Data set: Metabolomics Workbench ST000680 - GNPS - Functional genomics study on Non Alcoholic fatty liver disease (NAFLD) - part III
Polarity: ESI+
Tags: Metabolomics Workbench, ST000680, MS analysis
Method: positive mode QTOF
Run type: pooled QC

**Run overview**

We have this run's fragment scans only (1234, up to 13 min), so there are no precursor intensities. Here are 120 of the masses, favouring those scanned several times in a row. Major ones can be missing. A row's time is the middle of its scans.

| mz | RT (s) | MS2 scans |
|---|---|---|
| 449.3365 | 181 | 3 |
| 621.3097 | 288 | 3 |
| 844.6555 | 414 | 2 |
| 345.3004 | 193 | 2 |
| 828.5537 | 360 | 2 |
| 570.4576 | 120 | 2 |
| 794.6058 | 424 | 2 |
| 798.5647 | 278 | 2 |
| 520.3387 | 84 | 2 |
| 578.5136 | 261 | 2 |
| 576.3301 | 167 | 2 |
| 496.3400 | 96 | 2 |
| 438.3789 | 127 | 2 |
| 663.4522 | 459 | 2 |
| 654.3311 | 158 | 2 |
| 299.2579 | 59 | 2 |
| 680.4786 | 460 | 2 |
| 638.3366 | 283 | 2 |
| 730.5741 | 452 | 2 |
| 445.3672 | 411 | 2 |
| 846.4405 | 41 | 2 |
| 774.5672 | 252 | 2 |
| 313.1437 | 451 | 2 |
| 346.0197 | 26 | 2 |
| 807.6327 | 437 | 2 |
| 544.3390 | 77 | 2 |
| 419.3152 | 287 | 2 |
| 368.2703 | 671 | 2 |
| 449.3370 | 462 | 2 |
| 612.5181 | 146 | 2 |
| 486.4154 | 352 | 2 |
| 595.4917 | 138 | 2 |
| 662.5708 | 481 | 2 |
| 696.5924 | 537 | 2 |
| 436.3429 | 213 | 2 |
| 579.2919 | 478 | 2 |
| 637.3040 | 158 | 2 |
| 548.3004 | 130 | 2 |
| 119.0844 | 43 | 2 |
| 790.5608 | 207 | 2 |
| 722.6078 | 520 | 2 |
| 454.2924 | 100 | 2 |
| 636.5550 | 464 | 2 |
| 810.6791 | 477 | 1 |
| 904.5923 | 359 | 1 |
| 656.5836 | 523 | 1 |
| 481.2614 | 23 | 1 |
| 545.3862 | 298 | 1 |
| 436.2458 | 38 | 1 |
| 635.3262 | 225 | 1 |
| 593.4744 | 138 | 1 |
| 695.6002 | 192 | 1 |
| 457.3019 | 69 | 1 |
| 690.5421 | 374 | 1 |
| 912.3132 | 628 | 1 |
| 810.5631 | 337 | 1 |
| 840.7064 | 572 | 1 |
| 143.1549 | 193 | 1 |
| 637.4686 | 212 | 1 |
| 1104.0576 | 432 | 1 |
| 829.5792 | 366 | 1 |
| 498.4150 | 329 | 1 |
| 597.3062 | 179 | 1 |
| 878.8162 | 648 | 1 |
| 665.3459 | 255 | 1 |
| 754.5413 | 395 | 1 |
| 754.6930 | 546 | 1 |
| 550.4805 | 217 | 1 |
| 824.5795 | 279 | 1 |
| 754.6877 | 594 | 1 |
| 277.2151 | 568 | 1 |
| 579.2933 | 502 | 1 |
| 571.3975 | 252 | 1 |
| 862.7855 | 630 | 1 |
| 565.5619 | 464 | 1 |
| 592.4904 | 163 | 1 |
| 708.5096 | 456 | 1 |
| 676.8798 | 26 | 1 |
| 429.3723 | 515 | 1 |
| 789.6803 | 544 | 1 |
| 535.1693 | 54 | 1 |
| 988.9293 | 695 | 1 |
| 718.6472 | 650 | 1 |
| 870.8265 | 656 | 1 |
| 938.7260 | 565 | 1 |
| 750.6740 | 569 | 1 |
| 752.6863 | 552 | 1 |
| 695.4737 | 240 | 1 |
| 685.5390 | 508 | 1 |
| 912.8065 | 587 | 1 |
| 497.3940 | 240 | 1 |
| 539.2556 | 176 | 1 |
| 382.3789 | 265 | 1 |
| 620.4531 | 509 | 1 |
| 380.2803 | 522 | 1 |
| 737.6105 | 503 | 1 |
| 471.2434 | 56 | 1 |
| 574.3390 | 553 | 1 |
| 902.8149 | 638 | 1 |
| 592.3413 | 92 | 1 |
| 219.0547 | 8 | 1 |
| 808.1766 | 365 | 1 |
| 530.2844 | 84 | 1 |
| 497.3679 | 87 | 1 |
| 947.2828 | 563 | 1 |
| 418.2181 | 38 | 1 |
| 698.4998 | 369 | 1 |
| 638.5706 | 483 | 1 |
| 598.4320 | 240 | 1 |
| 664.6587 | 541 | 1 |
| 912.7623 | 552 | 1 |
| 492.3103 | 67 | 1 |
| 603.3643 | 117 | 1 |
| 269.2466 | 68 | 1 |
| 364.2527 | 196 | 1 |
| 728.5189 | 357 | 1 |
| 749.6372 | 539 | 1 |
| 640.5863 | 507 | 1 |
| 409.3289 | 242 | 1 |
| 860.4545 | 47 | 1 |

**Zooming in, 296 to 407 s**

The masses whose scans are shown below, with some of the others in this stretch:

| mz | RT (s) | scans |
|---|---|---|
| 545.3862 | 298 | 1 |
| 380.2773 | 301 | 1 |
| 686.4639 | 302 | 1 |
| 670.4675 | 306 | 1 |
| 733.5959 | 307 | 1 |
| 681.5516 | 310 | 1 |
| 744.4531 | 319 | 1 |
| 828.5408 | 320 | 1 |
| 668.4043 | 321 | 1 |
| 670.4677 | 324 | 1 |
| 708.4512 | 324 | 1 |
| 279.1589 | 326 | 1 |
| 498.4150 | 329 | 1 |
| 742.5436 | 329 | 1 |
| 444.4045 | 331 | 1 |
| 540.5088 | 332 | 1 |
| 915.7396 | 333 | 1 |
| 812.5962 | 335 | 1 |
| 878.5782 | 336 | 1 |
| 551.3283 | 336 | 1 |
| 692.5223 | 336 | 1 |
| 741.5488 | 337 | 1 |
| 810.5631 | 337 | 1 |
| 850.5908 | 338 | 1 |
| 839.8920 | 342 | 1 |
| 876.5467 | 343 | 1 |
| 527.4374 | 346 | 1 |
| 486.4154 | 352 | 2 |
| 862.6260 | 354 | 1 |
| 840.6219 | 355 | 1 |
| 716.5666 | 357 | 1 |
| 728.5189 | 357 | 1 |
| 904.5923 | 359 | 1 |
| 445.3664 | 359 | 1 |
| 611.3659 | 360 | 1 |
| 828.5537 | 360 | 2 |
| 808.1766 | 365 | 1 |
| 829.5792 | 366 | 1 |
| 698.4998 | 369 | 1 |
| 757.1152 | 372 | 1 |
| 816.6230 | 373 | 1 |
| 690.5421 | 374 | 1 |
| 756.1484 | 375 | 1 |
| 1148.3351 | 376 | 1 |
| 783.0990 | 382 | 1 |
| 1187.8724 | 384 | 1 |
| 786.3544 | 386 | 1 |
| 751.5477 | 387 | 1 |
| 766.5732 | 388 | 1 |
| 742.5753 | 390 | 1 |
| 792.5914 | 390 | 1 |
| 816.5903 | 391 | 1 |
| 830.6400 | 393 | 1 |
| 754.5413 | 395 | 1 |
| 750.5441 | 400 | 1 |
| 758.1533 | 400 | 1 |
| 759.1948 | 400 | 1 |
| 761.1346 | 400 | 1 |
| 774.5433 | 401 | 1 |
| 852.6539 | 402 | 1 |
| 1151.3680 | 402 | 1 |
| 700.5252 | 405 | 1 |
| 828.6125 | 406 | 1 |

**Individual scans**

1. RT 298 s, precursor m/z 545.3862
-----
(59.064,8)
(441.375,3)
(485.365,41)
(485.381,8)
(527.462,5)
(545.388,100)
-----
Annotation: Tentative composition C30H57O6S+. Estimated probability 0.64.
Candidates for C30H56O6S [M+H]+, with the chance of each:
  12% didodecyl 2-acetyloxysulfanylbutanedioate, CCCCCCCCCCCCOC(=O)CC(SOC(C)=O)C(=O)OCCCCCCCCCCCC
  88% something else
Annotated peaks:
  441.375 C27H53O2S+
  485.365 C28H53O4S+ (loss of C2H4O2)
  485.381 C28H53O6+ (loss of C2H4S)
  545.388 precursor

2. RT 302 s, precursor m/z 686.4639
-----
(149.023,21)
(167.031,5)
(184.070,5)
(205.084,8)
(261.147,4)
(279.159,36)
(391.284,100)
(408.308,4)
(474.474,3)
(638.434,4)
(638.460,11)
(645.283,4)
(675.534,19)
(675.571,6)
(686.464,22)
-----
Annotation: Tentative composition C40H64NO8+. Another ion of the same compound would help confirm this. Estimated probability 0.69.
Annotated peaks:
  149.023 C8H5O3+
  261.147 C16H21O3+
  279.159 C16H23O4+
  391.284 C24H39O4+
  686.464 precursor

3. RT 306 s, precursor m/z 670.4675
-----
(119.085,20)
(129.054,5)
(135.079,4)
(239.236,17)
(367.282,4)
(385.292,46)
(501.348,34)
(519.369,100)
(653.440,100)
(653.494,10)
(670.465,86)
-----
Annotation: Tentative composition C40H64NO7+. Estimated probability 0.62.
Annotated peaks:
  119.085 C9H11+
  129.054 C6H9O3+
  239.236 C16H31O+
  519.369 C31H51O6+
  653.440 C40H61O7+ (loss of NH3)
  670.465 precursor

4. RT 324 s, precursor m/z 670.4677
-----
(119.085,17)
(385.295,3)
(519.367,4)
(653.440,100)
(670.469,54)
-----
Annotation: Tentative composition C40H64NO7+. Estimated probability 0.87.
Annotated peaks:
  119.085 C9H11+
  519.367 C31H51O6+
  653.440 C40H61O7+ (loss of NH3)
  670.469 precursor

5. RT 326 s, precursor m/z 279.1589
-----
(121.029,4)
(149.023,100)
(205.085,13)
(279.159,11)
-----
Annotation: C16H23O4+; most likely C16H22O4 as [M+H]+. No structure assigned. Estimated probability 0.88.
Candidates for C16H22O4 [M+H]+, with the chance of each:
  38% Dibutyl phthalate, CCCCOC(=O)c1ccccc1C(=O)OCCCC
  8% Diisobutyl phthalate, CC(C)COC(=O)c1ccccc1C(=O)OCC(C)C
  6% Octyl hydrogen phthalate, CCCCCCCCOC(=O)c1ccccc1C(=O)O
  4% Butyl isobutyl phthalate, CCCCOC(=O)c1ccccc1C(=O)OCC(C)C
  44% something else
Annotated peaks:
  121.029 C7H5O2+
  149.023 C8H5O3+
  205.085 C12H13O3+ (loss of C4H10O)
  279.159 precursor

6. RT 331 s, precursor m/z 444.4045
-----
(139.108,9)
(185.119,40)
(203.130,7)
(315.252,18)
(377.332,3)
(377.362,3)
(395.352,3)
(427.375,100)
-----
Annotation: Composition C26H54NO4+; not identified further. Another ion of the same compound would help confirm this.

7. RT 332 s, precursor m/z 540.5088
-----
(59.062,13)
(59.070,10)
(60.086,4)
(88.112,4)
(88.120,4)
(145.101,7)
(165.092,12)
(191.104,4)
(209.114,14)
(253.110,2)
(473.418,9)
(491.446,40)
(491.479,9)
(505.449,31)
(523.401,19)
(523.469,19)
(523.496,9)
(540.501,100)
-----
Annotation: By mass alone: 165.092 C10H13O2+, 145.101 C11H13+, 88.112 C5H14N+.

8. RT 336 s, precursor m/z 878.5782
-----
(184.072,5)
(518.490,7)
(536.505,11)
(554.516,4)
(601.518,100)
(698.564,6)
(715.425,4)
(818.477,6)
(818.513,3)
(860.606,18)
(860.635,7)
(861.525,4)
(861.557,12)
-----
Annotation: Fragments are those of a phosphatidylinositol. Mass fits PI 36:3, C45H81O13P, as [M+NH4]+.
Annotated peaks:
  518.490 C34H64NO2+
  536.505 C34H66NO3+
  601.518 C39H69O4+
  698.564 C44H77NO3P+

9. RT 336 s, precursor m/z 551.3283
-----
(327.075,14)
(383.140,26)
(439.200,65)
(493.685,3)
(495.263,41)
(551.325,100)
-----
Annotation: [M+H]+ of C34H47O4P; best candidate, uncertain: bis(2,4-ditert-butylphenyl) phenyl phosphate, CC(C)(C)c1ccc(OP(=O)(Oc2ccccc2)Oc2ccc(C(C)(C)C)cc2C(C)(C)C)c(C(C)(C)C)c1. Estimated probability 0.55.
Candidates for C34H47O4P [M+H]+, with the chance of each:
  55% bis(2,4-ditert-butylphenyl) phenyl phosphate, CC(C)(C)c1ccc(OP(=O)(Oc2ccccc2)Oc2ccc(C(C)(C)C)cc2C(C)(C)C)c(C(C)(C)C)c1
  45% something else
Annotated peaks:
  383.140 C22H24O4P+
  439.200 C26H32O4P+
  495.263 C30H40O4P+ (loss of C4H8)
  551.325 precursor

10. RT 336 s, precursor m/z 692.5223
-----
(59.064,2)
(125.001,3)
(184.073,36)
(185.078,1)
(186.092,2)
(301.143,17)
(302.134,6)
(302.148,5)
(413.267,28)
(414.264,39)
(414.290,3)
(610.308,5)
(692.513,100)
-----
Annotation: PC 29:0, C37H74NO8P, [M+H]+; phosphatidylcholine by its class-specific fragments.
Annotated peaks:
  184.073 C5H15NO4P+
  301.143 C18H21O4+
  413.267 C19H42O7P+
  692.513 precursor

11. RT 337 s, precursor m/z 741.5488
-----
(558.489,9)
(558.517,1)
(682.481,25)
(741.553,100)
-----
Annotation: Composition C39H79N2NaO7P+; not identified further. This scan alone may not settle the call.

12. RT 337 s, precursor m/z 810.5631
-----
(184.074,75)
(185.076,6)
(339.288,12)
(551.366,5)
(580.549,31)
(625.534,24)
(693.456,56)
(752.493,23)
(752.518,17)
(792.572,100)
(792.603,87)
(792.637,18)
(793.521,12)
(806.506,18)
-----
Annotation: Tentative composition C45H81NO9P+.

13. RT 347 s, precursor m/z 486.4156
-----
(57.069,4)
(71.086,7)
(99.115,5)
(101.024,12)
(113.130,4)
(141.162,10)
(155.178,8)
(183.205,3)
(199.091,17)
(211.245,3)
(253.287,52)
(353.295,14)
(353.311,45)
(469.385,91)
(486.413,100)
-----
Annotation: By mass alone: 101.024 C4H5O3+, 71.086 C5H11+.

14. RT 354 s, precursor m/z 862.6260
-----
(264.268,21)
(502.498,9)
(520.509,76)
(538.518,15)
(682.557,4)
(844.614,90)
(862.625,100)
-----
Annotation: Lipid Hex2Cer 18:1;O2/16:0 (C46H87NO13, [M+H]+), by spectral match.
Annotated peaks:
  264.268 C18H34N+
  502.498 C34H64NO+
  520.509 C34H66NO2+
  538.518 C34H68NO3+
  682.557 C40H76NO7+
  844.614 C46H86NO12+ (loss of H2O)
  862.625 precursor

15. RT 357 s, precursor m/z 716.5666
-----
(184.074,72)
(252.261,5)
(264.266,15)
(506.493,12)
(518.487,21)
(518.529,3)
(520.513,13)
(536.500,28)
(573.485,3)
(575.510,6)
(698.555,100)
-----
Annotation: Mass differences fit H2O to 698.555, C6H12O6 to 536.500.

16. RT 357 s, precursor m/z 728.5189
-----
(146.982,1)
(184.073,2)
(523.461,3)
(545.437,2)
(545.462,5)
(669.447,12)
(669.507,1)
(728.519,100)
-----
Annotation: Likely the lipid PC 30:0 (C38H76NO8P, [M+Na]+). Another ion of the same compound would help confirm this. Estimated probability 0.73.
Annotated peaks:
  146.982 C2H5NaO4P+
  669.447 C35H67NaO8P+ (loss of C3H9N)
  728.519 precursor

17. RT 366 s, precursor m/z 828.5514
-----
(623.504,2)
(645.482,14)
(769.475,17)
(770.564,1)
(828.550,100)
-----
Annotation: C46H80NNaO8P+; most likely C46H80NO8P as [M+Na]+. No structure assigned. Estimated probability 0.92.
Annotated peaks:
  623.504 C41H67O4+
  769.475 C43H71NaO8P+ (loss of C3H9N)
  828.550 precursor

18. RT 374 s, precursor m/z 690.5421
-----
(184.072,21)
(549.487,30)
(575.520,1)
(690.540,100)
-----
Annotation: Tentative composition C38H77NO7P+. Estimated probability 0.78.
Annotated peaks:
  549.487 C35H65O4+
  690.540 precursor

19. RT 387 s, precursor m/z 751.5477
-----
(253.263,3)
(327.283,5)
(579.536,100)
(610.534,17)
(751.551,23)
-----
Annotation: C40H80O10P+; most likely C40H79O10P as [M+H]+. No structure assigned. Estimated probability 0.91. Class: Glycerophospholipids. This scan alone may not settle the call.
Annotated peaks:
  579.536 C37H71O4+
  751.551 precursor

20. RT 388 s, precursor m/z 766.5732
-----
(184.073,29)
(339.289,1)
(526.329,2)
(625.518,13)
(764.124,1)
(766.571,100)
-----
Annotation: ether phosphatidylcholine; PC O-36:5; C44H80NO7P; [M+H]+. Only the total of carbons and double bonds is known.
Annotated peaks:
  184.073 C5H15NO4P+
  526.329 C28H49NO6P+
  766.571 precursor

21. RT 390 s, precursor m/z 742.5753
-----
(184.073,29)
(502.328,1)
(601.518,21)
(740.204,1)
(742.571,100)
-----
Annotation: Level 3: PC O-34:3 | C42H80NO7P | [M+H]+.
Annotated peaks:
  184.073 C5H15NO4P+
  502.328 C26H49NO6P+
  601.518 C39H69O4+
  742.571 precursor

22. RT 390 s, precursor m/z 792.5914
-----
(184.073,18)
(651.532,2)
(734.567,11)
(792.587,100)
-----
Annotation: C46H83NO7P+; most likely C46H82NO7P as [M+H]+. No structure assigned. Estimated probability 0.84.
Annotated peaks:
  184.073 C5H15NO4P+
  792.587 precursor

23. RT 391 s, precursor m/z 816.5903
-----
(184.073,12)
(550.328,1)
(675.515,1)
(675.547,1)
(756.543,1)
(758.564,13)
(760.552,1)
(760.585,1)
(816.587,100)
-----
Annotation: [M+H]+ of PC O-40:8, C48H82NO7P (rule-based lipid annotation). Sum composition; the individual chains are not resolved.
Annotated peaks:
  184.073 C5H15NO4P+
  550.328 C30H49NO6P+
  675.547 C42H76O4P+
  758.564 C46H79O6P+•
  816.587 precursor

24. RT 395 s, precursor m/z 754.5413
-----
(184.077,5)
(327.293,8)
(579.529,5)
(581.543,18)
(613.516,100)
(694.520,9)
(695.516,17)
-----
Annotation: phosphatidylethanolamine; PE 37:4; C42H76NO8P; [M+H]+.
Annotated peaks:
  613.516 C40H69O4+

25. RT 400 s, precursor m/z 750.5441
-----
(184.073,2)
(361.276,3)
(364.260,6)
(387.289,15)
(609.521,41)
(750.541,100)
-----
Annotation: Composition C43H77NO7P+; not identified further.

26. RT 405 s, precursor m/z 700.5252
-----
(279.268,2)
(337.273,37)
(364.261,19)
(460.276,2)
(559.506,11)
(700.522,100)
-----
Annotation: Mass differences fit C2H8NO4P to 559.506. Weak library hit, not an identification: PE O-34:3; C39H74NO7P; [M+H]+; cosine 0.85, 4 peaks. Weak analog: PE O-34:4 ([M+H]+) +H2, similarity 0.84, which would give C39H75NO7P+.

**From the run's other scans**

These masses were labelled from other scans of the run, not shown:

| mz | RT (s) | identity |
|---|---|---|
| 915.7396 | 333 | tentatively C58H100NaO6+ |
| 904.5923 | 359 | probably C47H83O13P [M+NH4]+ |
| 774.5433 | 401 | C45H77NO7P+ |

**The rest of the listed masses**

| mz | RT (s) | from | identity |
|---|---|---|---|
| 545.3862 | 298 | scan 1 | tentatively C30H57O6S+ |
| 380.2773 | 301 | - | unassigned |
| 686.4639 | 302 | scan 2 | tentatively C40H64NO8+ |
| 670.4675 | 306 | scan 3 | tentatively C40H64NO7+ |
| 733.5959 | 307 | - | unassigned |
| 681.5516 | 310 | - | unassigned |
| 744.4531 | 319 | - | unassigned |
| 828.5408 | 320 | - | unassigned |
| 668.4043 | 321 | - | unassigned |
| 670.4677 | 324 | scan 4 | tentatively C40H64NO7+ |
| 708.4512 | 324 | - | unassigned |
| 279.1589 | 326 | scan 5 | probably C16H22O4 [M+H]+ |
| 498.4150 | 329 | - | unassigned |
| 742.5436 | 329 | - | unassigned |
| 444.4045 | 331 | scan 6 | probably C26H54NO4+ |
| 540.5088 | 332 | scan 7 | unassigned |
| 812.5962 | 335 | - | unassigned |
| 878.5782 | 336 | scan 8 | PI 36:3, C45H81O13P [M+NH4]+ |
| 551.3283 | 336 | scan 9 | tentatively bis(2,4-ditert-butylphenyl) phenyl phosphate, C34H47O4P [M+H]+, usually a lab contaminant |
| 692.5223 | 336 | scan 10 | PC 29:0, C37H74NO8P [M+H]+ |
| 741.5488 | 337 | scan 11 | probably C39H79N2NaO7P+ |
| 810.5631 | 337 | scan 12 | tentatively C45H81NO9P+ |
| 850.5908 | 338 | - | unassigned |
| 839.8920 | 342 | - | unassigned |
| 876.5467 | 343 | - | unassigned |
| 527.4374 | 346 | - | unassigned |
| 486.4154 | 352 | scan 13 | unassigned |
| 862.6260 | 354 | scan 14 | putatively Hex2Cer 18:1;O2/16:0, C46H87NO13 [M+H]+ |
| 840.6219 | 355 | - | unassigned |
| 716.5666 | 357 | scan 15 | unassigned |
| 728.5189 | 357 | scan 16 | likely PC 30:0, C38H76NO8P [M+Na]+ |
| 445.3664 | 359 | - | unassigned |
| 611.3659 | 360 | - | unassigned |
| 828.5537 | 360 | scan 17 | probably C46H80NO8P [M+Na]+ |
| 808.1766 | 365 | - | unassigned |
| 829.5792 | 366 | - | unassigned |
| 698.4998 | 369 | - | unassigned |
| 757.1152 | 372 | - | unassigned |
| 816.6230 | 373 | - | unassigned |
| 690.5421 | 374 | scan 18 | tentatively C38H77NO7P+ |
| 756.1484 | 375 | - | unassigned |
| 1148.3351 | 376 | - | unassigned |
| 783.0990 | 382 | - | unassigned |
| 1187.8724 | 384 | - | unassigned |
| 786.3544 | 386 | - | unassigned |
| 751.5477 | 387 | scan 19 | probably C40H79O10P [M+H]+ |
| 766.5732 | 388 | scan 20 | PC O-36:5, C44H80NO7P [M+H]+ |
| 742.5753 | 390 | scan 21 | PC O-34:3, C42H80NO7P [M+H]+ |
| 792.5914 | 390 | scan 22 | probably C46H82NO7P [M+H]+ |
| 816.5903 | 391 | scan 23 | PC O-40:8, C48H82NO7P [M+H]+ |
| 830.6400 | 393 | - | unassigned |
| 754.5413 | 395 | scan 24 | PE 37:4, C42H76NO8P [M+H]+ |
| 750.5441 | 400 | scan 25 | probably C43H77NO7P+ |
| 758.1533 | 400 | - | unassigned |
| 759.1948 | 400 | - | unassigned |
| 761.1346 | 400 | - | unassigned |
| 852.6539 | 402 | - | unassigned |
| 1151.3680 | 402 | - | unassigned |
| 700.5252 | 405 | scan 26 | unassigned |
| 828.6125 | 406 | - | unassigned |